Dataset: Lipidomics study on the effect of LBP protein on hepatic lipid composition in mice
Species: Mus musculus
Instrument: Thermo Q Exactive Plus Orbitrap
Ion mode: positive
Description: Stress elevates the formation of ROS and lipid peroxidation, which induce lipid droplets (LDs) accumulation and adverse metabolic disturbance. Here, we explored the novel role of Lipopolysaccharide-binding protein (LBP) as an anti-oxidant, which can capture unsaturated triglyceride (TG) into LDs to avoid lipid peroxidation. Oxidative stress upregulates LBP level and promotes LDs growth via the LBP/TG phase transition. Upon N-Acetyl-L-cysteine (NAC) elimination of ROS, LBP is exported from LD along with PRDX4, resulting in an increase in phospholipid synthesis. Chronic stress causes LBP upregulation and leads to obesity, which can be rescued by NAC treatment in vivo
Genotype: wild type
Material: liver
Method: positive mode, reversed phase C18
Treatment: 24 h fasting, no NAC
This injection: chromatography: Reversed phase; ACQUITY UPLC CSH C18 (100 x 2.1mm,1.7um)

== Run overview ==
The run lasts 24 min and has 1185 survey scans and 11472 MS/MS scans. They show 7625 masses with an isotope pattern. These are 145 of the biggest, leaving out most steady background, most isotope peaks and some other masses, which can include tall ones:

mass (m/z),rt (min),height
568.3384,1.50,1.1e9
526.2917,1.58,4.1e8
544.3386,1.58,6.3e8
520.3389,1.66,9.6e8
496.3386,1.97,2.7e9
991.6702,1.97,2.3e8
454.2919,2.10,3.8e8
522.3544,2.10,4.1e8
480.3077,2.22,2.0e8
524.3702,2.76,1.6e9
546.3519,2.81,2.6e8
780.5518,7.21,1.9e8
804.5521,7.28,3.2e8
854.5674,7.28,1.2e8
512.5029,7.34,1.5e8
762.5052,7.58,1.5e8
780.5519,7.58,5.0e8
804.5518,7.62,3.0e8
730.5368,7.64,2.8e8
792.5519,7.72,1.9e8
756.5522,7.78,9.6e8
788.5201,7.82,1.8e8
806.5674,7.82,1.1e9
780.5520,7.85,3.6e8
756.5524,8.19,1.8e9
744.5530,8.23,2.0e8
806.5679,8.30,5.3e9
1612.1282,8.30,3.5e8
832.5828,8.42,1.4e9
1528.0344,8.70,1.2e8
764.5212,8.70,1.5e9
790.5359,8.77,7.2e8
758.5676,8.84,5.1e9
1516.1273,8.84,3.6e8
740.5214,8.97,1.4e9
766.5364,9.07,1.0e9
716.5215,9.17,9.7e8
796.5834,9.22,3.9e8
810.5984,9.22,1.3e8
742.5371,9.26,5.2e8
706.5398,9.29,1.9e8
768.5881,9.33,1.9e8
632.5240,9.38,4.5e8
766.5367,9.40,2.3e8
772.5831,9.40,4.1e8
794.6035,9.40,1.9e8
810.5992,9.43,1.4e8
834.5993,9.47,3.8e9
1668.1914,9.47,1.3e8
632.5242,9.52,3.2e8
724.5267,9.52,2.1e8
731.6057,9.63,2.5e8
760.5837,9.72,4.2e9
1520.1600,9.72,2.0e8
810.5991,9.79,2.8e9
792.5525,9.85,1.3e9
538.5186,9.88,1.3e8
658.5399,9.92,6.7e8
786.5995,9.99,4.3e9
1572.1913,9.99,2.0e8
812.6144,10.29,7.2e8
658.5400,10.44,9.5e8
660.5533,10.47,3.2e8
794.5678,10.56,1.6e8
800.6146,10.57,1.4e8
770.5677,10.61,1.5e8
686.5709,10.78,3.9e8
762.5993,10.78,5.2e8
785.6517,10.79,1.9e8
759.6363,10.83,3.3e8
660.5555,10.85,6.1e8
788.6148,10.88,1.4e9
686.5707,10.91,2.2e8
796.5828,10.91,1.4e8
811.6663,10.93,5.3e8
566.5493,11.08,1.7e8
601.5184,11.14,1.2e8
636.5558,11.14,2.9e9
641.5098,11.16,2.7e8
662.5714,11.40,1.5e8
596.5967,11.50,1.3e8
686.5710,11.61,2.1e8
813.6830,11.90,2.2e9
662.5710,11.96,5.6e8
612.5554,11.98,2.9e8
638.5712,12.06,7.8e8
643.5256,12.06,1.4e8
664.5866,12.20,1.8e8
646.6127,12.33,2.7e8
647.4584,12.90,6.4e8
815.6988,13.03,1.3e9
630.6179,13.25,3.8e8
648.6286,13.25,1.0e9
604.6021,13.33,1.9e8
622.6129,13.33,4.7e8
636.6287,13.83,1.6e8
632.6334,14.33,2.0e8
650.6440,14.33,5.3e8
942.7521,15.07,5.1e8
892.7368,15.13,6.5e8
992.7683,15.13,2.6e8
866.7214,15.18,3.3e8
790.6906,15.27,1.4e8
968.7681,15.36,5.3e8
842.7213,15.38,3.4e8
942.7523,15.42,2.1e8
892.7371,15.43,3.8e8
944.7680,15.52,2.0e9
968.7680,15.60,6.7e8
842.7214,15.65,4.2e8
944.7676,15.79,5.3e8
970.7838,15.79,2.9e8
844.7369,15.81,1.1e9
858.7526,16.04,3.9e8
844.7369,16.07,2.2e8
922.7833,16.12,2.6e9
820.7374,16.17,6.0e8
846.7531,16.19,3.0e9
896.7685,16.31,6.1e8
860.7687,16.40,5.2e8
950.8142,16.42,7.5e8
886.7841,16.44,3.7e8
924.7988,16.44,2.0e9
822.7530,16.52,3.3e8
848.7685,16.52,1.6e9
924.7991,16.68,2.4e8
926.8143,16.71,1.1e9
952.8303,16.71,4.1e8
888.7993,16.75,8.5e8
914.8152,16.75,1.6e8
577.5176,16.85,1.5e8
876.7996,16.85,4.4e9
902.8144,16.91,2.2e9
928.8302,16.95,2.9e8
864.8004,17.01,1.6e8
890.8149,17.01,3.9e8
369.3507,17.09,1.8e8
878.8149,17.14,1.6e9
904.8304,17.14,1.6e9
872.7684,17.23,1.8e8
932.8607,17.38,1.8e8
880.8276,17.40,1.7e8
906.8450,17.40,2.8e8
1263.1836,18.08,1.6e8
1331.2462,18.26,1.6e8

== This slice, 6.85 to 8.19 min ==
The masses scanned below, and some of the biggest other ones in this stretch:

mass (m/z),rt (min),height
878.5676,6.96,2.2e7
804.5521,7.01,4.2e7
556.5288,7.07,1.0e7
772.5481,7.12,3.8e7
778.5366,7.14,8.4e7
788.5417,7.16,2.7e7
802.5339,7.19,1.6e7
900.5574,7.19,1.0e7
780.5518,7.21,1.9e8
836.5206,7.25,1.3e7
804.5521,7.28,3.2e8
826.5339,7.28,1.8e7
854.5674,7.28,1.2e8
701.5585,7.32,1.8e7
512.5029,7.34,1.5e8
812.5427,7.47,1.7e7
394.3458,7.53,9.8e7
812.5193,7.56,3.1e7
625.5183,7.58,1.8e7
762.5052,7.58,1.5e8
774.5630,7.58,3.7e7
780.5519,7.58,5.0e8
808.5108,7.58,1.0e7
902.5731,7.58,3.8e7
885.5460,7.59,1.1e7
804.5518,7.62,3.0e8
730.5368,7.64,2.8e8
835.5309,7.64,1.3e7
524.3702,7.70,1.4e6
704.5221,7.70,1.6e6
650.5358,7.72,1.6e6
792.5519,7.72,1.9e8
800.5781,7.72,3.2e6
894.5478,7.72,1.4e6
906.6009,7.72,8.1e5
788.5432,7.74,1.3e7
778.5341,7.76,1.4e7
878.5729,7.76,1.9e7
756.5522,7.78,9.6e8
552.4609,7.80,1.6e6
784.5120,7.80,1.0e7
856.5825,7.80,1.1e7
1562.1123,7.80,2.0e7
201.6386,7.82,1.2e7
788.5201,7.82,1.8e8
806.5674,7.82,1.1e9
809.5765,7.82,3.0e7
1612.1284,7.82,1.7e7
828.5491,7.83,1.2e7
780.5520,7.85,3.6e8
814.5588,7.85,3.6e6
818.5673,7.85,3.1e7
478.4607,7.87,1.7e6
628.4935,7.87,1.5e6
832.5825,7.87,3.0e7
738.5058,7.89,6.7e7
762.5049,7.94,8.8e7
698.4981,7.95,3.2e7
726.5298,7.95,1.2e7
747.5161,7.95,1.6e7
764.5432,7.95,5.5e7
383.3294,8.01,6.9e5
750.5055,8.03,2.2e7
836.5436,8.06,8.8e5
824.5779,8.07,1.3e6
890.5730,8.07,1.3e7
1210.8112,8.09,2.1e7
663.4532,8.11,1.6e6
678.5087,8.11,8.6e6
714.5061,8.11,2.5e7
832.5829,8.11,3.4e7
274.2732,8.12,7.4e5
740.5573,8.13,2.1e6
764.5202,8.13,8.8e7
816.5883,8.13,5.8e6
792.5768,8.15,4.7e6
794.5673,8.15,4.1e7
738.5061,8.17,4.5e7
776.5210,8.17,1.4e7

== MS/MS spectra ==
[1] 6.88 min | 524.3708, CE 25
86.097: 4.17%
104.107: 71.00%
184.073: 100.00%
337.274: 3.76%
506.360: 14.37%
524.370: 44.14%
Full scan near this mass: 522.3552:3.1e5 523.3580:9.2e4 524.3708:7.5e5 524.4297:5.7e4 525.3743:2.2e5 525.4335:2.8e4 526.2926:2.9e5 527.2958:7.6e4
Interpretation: Fragments are those of a lysophosphatidylcholine. Mass fits LPC 18:0, C26H54NO7P, as [M+H]+.
Peaks:
- 86.097 = C5H12N+
- 104.107 = C5H14NO+
- 184.073 = C5H15NO4P+
- 506.360 = C26H53NO6P+ (loss of H2O)
- 524.370 = C26H55NO7P+ (precursor)

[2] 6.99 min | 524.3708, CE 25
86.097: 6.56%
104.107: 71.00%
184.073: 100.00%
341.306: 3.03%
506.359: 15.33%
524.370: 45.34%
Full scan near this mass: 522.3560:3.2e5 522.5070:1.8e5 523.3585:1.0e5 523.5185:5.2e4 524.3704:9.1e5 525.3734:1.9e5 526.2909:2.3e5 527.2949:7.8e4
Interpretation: LPC 18:0, C26H54NO7P, [M+H]+; lysophosphatidylcholine by its class-specific fragments. Branching and the place of the chain on the backbone are not determined.
Peaks:
- 86.097 = C5H12N+
- 104.107 = C5H14NO+
- 184.073 = C5H15NO4P+
- 506.359 = C26H53NO6P+ (loss of H2O)
- 524.370 = C26H55NO7P+ (precursor)

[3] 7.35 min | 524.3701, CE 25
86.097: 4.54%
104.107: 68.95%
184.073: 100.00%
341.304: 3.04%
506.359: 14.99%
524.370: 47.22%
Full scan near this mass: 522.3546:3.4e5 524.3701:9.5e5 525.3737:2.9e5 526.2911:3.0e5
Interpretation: lysophosphatidylcholine; LPC 18:0; C26H54NO7P; [M+H]+.
Peaks:
- 86.097 = C5H12N+
- 104.107 = C5H14NO+
- 184.073 = C5H15NO4P+
- 524.370 = C26H55NO7P+ (precursor)

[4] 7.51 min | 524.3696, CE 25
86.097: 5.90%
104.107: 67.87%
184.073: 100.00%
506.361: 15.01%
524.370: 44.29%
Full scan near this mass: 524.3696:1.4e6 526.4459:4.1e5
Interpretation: LPC 18:0, C26H54NO7P, [M+H]+; lysophosphatidylcholine by its class-specific fragments.
Peaks:
- 86.097 = C5H12N+
- 104.107 = C5H14NO+
- 184.073 = C5H15NO4P+
- 506.361 = C26H53NO6P+ (loss of H2O)
- 524.370 = C26H55NO7P+ (precursor)

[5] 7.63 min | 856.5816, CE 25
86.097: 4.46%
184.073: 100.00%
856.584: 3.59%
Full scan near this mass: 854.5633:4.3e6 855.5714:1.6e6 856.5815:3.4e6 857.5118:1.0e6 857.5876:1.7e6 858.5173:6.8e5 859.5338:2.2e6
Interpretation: [M+H]+ of PC 42:9, C50H82NO8P.
Peaks:
- 86.097 = C5H12N+
- 184.073 = C5H15NO4P+
- 856.584 = C50H83NO8P+ (precursor)

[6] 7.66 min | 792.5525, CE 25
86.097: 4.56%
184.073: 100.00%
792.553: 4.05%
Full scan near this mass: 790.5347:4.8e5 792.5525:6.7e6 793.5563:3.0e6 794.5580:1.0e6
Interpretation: Ion formula probably C45H79NO8P+.
Peaks:
- 86.097 = C5H12N+
- 184.073 = C5H15NO4P+
- 792.553 = C45H79NO8P+ (precursor)

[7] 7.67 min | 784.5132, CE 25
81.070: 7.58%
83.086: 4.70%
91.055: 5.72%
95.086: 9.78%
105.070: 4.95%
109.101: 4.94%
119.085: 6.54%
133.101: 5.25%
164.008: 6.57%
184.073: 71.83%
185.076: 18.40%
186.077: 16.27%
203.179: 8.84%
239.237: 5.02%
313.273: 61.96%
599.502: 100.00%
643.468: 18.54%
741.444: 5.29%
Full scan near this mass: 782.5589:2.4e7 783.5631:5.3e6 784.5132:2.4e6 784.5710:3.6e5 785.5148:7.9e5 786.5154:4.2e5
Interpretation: PS 36:4, C42H74NO10P, [M+H]+; phosphatidylserine by its class-specific fragments.
Peaks:
- 81.070 = C6H9+
- 83.086 = C6H11+
- 91.055 = C7H7+
- 95.086 = C7H11+
- 105.070 = C8H9+
- 109.101 = C8H13+
- 119.085 = C9H11+
- 133.101 = C10H13+
- 203.179 = C15H23+
- 239.237 = C16H31O+
- 599.502 = C39H67O4+

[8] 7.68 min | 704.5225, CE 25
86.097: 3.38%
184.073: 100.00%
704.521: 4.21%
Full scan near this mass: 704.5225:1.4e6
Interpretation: [M+H]+ of PC 30:1, C38H74NO8P.
Peaks:
- 184.073 = C5H15NO4P+
- 704.521 = C38H75NO8P+ (precursor)

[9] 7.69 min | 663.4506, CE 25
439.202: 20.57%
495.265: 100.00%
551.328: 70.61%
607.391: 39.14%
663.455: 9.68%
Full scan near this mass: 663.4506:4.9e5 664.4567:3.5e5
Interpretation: [M+H]+, C42H63O4P, CC(C)(C)c1ccc(OP(=O)(Oc2ccc(C(C)(C)C)cc2C(C)(C)C)Oc2ccc(C(C)(C)C)cc2C(C)(C)C)c(C(C)(C)C)c1, Tris(2,4-di-tert-butylphenyl)phosphate [level 2]. Compound class: Organic acids and derivatives / Organic phosphoric acids and derivatives.
Peaks:
- 439.202 = C26H32O4P+
- 495.265 = C30H40O4P+
- 551.328 = C34H48O4P+
- 607.391 = C38H56O4P+ (loss of C4H8)
- 663.455 = C42H64O4P+ (precursor)

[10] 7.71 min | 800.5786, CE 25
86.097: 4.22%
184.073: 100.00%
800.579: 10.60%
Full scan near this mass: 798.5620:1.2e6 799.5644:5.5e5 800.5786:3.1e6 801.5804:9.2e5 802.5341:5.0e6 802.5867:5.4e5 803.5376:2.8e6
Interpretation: A weak lead: PC 36:3;O, C44H82NO9P, [M+H]+.
Peaks:
- 86.097 = C5H12N+
- 184.073 = C5H15NO4P+
- 800.579 = C44H83NO9P+ (precursor)

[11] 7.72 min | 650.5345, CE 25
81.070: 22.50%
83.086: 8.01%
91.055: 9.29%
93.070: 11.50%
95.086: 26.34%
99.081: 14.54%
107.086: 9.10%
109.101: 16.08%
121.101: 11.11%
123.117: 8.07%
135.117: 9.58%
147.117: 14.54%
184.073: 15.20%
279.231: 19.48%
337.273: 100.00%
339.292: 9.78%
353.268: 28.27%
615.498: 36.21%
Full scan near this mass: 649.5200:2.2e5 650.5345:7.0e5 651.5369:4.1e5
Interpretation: Composition C39H72NO6+; not identified further. Likely class: Glycerolipids.
Peaks:
- 81.070 = C6H9+
- 83.086 = C6H11+
- 91.055 = C7H7+
- 93.070 = C7H9+
- 95.086 = C7H11+
- 99.081 = C6H11O+
- 107.086 = C8H11+
- 109.101 = C8H13+
- 121.101 = C9H13+
- 123.117 = C9H15+
- 135.117 = C10H15+
- 147.117 = C11H15+
- 339.292 = C21H39O3+
- 353.268 = C21H37O4+
- 615.498 = C39H67O5+ (loss of H2O + NH3)

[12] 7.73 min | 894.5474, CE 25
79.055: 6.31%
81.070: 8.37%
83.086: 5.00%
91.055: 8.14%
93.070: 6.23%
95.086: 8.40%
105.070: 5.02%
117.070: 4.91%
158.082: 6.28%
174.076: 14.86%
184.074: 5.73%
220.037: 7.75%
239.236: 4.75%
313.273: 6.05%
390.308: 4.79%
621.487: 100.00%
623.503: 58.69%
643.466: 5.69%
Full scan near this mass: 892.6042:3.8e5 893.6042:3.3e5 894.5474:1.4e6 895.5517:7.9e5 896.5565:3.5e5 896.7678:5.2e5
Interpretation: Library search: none. No formula scored well. By mass alone: 158.082 C7H12NO3+, 105.070 C8H9+, 95.086 C7H11+, 93.070 C7H9+, 91.055 C7H7+, 81.070 C6H9+, 79.055 C6H7+.

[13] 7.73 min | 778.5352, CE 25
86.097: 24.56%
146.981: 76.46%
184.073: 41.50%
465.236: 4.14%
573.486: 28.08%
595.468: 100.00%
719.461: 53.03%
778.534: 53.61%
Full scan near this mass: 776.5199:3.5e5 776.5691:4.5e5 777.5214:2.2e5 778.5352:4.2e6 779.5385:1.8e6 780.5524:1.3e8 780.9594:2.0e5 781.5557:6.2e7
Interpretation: C42H78NNaO8P+; most likely C42H78NO8P as [M+Na]+. No structure assigned. Likely class: Glycerophospholipids.
Peaks:
- 86.097 = C5H12N+
- 146.981 = C2H5NaO4P+
- 719.461 = C39H69NaO8P+ (loss of C3H9N)
- 778.534 = C42H78NNaO8P+ (precursor)

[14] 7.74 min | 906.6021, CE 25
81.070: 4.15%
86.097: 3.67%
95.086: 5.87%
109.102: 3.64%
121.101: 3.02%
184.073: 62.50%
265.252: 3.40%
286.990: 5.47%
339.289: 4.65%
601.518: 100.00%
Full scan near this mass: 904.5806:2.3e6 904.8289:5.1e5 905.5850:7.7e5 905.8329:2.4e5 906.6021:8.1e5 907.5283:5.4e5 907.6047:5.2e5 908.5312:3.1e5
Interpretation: [M+H]+ of PC 46:12, C54H84NO8P (rule-based lipid annotation). Only the total of carbons and double bonds is known.
Peaks:
- 81.070 = C6H9+
- 95.086 = C7H11+
- 184.073 = C5H15NO4P+
- 339.289 = C21H39O3+
- 601.518 = C39H69O4+

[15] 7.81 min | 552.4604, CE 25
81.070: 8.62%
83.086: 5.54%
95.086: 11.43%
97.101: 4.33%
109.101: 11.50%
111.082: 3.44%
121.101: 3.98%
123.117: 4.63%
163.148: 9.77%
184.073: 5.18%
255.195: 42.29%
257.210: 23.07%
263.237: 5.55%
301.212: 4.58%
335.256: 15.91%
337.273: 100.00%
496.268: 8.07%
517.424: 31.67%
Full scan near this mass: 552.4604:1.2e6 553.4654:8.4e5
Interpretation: [M+NH4]+ of DG 30:3, C33H58O5 (rule-based lipid annotation).
Peaks:
- 81.070 = C6H9+
- 83.086 = C6H11+
- 95.086 = C7H11+
- 97.101 = C7H13+
- 109.101 = C8H13+
- 123.117 = C9H15+
- 163.148 = C12H19+
- 255.195 = C15H27O3+
- 263.237 = C18H31O+
- 517.424 = C33H57O4+ (loss of H2O + NH3)

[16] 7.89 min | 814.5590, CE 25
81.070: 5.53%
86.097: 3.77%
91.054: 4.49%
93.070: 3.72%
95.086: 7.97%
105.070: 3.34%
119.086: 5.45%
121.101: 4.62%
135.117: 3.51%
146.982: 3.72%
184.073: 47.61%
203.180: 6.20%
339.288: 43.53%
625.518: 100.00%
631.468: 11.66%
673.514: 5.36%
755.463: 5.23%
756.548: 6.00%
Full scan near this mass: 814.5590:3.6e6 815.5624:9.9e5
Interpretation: Composition C44H81NO10P+; not identified further. Likely class: Glycerophospholipids.
Peaks:
- 81.070 = C6H9+
- 91.054 = C7H7+
- 95.086 = C7H11+
- 119.086 = C9H11+
- 121.101 = C9H13+
- 184.073 = C5H15NO4P+
- 203.180 = C15H23+

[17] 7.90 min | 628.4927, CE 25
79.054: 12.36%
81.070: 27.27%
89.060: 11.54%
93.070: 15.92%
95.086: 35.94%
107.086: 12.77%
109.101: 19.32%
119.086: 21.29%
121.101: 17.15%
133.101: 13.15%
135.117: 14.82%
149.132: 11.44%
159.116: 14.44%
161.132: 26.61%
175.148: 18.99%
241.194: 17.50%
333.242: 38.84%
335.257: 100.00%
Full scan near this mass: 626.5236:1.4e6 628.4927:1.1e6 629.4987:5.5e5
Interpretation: Composition C39H66NO5+; not identified further. Likely class: Glycerolipids.
Peaks:
- 79.054 = C6H7+
- 81.070 = C6H9+
- 93.070 = C7H9+
- 95.086 = C7H11+
- 107.086 = C8H11+
- 109.101 = C8H13+
- 119.086 = C9H11+
- 121.101 = C9H13+
- 133.101 = C10H13+
- 135.117 = C10H15+
- 149.132 = C11H17+
- 159.116 = C12H15+
- 161.132 = C12H17+
- 175.148 = C13H19+
- 333.242 = C21H33O3+

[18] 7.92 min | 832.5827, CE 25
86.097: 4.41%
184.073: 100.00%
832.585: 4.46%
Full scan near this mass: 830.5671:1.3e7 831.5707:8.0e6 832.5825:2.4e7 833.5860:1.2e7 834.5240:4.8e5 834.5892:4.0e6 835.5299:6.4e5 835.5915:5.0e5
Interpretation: Fragments are those of a phosphatidylcholine. Mass fits PC 40:7, C48H82NO8P, as [M+H]+.
Peaks:
- 86.097 = C5H12N+
- 184.073 = C5H15NO4P+
- 832.585 = C48H83NO8P+ (precursor)

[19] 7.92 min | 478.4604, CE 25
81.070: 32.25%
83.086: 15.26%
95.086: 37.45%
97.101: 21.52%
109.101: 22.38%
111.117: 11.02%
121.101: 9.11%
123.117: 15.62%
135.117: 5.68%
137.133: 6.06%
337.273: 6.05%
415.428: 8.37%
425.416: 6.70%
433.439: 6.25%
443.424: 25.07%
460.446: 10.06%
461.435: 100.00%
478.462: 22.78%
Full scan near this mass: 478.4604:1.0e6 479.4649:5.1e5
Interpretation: Formula only (level 4): ion C31H60NO2+; adduct uncertain.
Peaks:
- 81.070 = C6H9+
- 83.086 = C6H11+
- 95.086 = C7H11+
- 97.101 = C7H13+
- 109.101 = C8H13+
- 111.117 = C8H15+
- 121.101 = C9H13+
- 123.117 = C9H15+
- 135.117 = C10H15+
- 137.133 = C10H17+
- 425.416 = C31H53+ (loss of 2 H2O + NH3)
- 443.424 = C31H55O+ (loss of H2O + NH3)
- 461.435 = C31H57O2+ (loss of NH3)
- 478.462 = C31H60NO2+ (precursor)

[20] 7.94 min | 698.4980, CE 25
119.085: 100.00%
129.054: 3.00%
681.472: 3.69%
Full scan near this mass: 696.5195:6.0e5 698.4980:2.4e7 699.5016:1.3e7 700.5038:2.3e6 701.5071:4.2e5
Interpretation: Ion formula probably C42H68NO7+.
Peaks:
- 119.085 = C9H11+

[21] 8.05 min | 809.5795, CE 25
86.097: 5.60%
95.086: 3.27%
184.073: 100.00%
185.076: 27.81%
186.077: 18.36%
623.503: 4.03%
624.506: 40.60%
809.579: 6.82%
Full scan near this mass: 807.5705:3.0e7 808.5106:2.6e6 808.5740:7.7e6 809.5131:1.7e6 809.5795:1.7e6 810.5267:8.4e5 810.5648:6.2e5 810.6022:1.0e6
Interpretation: Ion formula probably C45H82N2O8P+.
Peaks:
- 86.097 = C5H12N+
- 184.073 = C5H15NO4P+
- 809.579 = C45H82N2O8P+ (precursor)

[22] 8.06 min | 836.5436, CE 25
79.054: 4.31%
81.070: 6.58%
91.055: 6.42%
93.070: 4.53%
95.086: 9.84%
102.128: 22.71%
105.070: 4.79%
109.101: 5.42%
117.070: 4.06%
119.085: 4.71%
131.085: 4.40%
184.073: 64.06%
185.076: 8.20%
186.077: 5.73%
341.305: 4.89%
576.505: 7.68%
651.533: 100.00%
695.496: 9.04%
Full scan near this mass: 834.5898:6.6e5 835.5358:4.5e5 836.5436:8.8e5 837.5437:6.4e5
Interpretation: Composition C46H79NO10P+; not identified further.

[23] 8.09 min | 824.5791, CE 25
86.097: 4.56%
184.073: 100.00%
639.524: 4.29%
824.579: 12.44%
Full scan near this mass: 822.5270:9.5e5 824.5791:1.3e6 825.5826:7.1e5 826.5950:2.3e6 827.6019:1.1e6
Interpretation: [M+H]+ of PC 38:5;O, C46H82NO9P.
Peaks:
- 86.097 = C5H12N+
- 184.073 = C5H15NO4P+
- 824.579 = C46H83NO9P+ (precursor)

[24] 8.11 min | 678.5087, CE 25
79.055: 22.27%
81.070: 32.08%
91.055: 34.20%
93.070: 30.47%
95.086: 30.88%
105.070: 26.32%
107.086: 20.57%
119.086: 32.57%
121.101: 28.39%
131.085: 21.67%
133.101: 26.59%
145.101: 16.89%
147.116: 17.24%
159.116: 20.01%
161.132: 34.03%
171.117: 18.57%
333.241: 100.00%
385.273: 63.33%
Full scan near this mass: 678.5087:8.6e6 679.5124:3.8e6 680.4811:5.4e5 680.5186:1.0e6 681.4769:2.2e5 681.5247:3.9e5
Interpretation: [M+NH4]+ of DG 18:4_22:6, C43H64O5 (rule-based lipid annotation).
Peaks:
- 79.055 = C6H7+
- 81.070 = C6H9+
- 91.055 = C7H7+
- 93.070 = C7H9+
- 95.086 = C7H11+
- 105.070 = C8H9+
- 107.086 = C8H11+
- 119.086 = C9H11+
- 121.101 = C9H13+
- 131.085 = C10H11+
- 133.101 = C10H13+
- 145.101 = C11H13+
- 147.116 = C11H15+
- 159.116 = C12H15+
- 161.132 = C12H17+
- 171.117 = C13H15+
- 385.273 = C25H37O3+

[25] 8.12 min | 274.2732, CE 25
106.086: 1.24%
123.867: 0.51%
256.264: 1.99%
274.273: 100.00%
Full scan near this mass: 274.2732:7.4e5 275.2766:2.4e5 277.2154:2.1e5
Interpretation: Composition C16H36NO2+; not identified further.
Peaks:
- 106.086 = C4H12NO2+
- 256.264 = C16H34NO+ (loss of H2O)
- 274.273 = C16H36NO2+ (precursor)

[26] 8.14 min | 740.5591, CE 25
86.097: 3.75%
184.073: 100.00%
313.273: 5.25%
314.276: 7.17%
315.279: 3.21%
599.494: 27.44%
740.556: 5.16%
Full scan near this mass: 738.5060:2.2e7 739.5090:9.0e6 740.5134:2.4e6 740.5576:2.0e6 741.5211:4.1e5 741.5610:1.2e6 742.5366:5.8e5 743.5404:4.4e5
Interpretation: Likely the lipid PC O-34:4 (C42H78NO7P, [M+H]+). The spectrum may be mixed.
Peaks:
- 184.073 = C5H15NO4P+
- 740.556 = C42H79NO7P+ (precursor)

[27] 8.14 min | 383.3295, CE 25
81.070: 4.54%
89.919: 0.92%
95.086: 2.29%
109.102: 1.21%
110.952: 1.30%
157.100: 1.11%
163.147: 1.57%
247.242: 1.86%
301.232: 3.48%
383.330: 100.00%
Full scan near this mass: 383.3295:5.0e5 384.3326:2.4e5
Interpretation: Likely 7-Oxocholesterol, CC(C)CCCC(C)C1CCC2C3C(=O)C=C4CC(O)CCC4(C)C3CCC12C or a close isomer (C27H44O2, [M+H-H2O]+). Likely class: Steroids and steroid derivatives. A better scan would help confirm this.
Peaks:
- 81.070 = C6H9+
- 95.086 = C7H11+
- 109.102 = C8H13+
- 247.242 = C18H31+
- 383.330 = C27H43O+ (precursor)

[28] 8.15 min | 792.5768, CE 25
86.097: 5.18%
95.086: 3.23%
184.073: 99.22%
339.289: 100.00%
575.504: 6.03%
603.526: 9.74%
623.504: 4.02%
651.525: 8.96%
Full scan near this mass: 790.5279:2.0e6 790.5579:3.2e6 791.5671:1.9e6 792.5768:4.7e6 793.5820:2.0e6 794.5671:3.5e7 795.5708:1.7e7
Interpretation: Composition C42H83NO10P+; not identified further. Likely class: Glycerophospholipids. A better scan would help confirm this.
Peaks:
- 184.073 = C5H15NO4P+
- 339.289 = C21H39O3+
- 575.504 = C37H67O4+

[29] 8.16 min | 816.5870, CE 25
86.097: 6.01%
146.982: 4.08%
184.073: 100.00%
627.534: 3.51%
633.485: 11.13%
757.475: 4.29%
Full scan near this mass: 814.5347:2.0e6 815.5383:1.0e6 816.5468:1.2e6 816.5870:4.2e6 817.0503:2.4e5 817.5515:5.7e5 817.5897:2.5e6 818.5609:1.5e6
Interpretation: Ion formula probably C46H84NNaO7P+. Likely class: Glycerophospholipids.
Peaks:
- 86.097 = C5H12N+
- 146.982 = C2H5NaO4P+

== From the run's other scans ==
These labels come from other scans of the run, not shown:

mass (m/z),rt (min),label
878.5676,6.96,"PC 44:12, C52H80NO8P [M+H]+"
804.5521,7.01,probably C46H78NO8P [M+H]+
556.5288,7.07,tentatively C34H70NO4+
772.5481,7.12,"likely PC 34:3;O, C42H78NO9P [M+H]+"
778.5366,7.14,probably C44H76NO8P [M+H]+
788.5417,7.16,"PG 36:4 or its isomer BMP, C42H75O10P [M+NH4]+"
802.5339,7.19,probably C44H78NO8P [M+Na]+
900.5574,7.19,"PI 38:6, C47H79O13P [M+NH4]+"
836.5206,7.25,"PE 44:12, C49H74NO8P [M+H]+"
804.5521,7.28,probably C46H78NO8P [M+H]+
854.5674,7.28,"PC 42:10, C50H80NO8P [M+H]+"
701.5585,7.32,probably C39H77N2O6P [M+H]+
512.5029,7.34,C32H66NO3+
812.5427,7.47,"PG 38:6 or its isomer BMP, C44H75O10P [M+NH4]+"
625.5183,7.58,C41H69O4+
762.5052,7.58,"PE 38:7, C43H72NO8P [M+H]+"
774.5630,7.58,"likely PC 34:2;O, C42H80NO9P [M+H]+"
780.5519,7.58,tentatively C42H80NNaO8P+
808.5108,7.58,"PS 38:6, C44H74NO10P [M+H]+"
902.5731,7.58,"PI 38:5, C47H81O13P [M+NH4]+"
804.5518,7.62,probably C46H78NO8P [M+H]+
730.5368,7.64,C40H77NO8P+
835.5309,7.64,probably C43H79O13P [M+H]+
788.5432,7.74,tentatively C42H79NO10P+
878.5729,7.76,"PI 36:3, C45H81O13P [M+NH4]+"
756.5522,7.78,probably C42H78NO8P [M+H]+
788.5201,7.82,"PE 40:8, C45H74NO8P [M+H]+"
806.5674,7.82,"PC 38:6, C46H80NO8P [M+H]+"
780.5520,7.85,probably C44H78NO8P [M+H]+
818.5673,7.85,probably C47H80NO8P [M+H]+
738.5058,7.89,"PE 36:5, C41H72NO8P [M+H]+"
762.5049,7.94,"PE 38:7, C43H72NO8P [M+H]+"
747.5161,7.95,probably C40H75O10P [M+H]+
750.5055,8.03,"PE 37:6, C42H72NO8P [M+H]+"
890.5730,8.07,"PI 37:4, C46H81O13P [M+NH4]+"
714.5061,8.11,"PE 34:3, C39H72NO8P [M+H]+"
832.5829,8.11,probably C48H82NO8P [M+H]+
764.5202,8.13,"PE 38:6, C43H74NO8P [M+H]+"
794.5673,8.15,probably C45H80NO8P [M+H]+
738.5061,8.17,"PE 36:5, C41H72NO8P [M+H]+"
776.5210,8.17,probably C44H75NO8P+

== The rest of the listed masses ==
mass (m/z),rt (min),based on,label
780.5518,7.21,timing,probably [M+H]+ of the molecule that gives 802.5339 (C44H78NO8P)
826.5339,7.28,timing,probably [M+Na]+ of the molecule that gives 804.5521 (C46H78NO8P)
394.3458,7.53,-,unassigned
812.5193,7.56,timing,probably [M+K]+ of the molecule that gives 774.5630 (likely PC 34:2;O)
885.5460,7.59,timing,probably [M+H]+ of the molecule that gives 902.5731 (PI 38:5)
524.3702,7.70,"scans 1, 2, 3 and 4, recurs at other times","LPC 18:0, C26H54NO7P [M+H]+ (perhaps background, or a peak's tail)"
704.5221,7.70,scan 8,"PC 30:1, C38H74NO8P [M+H]+"
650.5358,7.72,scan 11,C39H72NO6+
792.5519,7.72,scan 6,tentatively C45H79NO8P+
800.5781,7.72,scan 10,"tentatively PC 36:3;O, C44H82NO9P [M+H]+"
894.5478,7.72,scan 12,unassigned
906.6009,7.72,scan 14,"PC 46:12, C54H84NO8P [M+H]+"
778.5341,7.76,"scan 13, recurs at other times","probably C42H78NO8P [M+Na]+ (perhaps background, or a peak's tail)"
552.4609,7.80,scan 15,"DG 30:3, C33H58O5 [M+NH4]+"
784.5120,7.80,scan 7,"PS 36:4, C42H74NO10P [M+H]+"
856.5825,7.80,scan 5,"PC 42:9, C50H82NO8P [M+H]+"
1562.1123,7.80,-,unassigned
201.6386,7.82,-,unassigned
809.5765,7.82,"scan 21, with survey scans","probably an isotope peak of 806.5674, and not the ion that its scan alone suggests"
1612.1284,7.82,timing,probably [2M+H]+ of the molecule that gives 806.5674 (PC 38:6)
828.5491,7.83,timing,probably [M+Na]+ of the molecule that gives 806.5674 (PC 38:6)
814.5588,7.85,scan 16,C44H81NO10P+
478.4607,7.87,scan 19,C31H60NO2+
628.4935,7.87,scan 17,C39H66NO5+
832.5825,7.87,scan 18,"PC 40:7, C48H82NO8P [M+H]+"
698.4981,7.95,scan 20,tentatively C42H68NO7+
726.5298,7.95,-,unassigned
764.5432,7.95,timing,probably [M+NH4]+ of the molecule that gives 747.5161 (C40H75O10P)
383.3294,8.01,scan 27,"likely 7-Oxocholesterol or an isomer, C27H44O2 [M+H-H2O]+"
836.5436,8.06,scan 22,probably C46H79NO10P+
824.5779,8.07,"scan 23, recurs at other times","PC 38:5;O, C46H82NO9P [M+H]+ (perhaps background, or a peak's tail)"
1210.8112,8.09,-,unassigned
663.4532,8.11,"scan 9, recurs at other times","putatively Tris(2,4-di-tert-butylphenyl)phosphate, C42H63O4P [M+H]+, usually a lab contaminant (perhaps background, or a peak's tail)"
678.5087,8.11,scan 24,"DG 18:4_22:6, C43H64O5 [M+NH4]+"
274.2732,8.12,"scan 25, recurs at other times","C16H36NO2+ (perhaps background, or a peak's tail)"
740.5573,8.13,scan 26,"likely PC O-34:4, C42H78NO7P [M+H]+ (the spectrum may be mixed)"
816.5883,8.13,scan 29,tentatively C46H84NNaO7P+
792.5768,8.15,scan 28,probably C42H83NO10P+

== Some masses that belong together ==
- At 7.19 min, 2 masses probably come from one molecule, C44H78NO8P: 802.5339 [M+Na]+ and 780.5518 [M+H]+.
- At 7.28 min, 2 masses probably come from one molecule, C46H78NO8P: 804.5521 [M+H]+ and 826.5339 [M+Na]+.
- At 7.58 min, 2 masses probably come from one molecule, PI 38:5 (C47H81O13P): 902.5731 [M+NH4]+ and 885.5460 [M+H]+.
- At 7.58 min, 2 masses probably come from one molecule, likely PC 34:2;O (C42H80NO9P): 774.5630 [M+H]+ and 812.5193 [M+K]+.
- At 7.82 min, 3 masses probably come from one molecule, PC 38:6 (C46H80NO8P): 806.5674 [M+H]+, 828.5491 [M+Na]+ and 1612.1284 [2M+H]+.
- At 7.95 min, 2 masses probably come from one molecule, C40H75O10P: 747.5161 [M+H]+ and 764.5432 [M+NH4]+.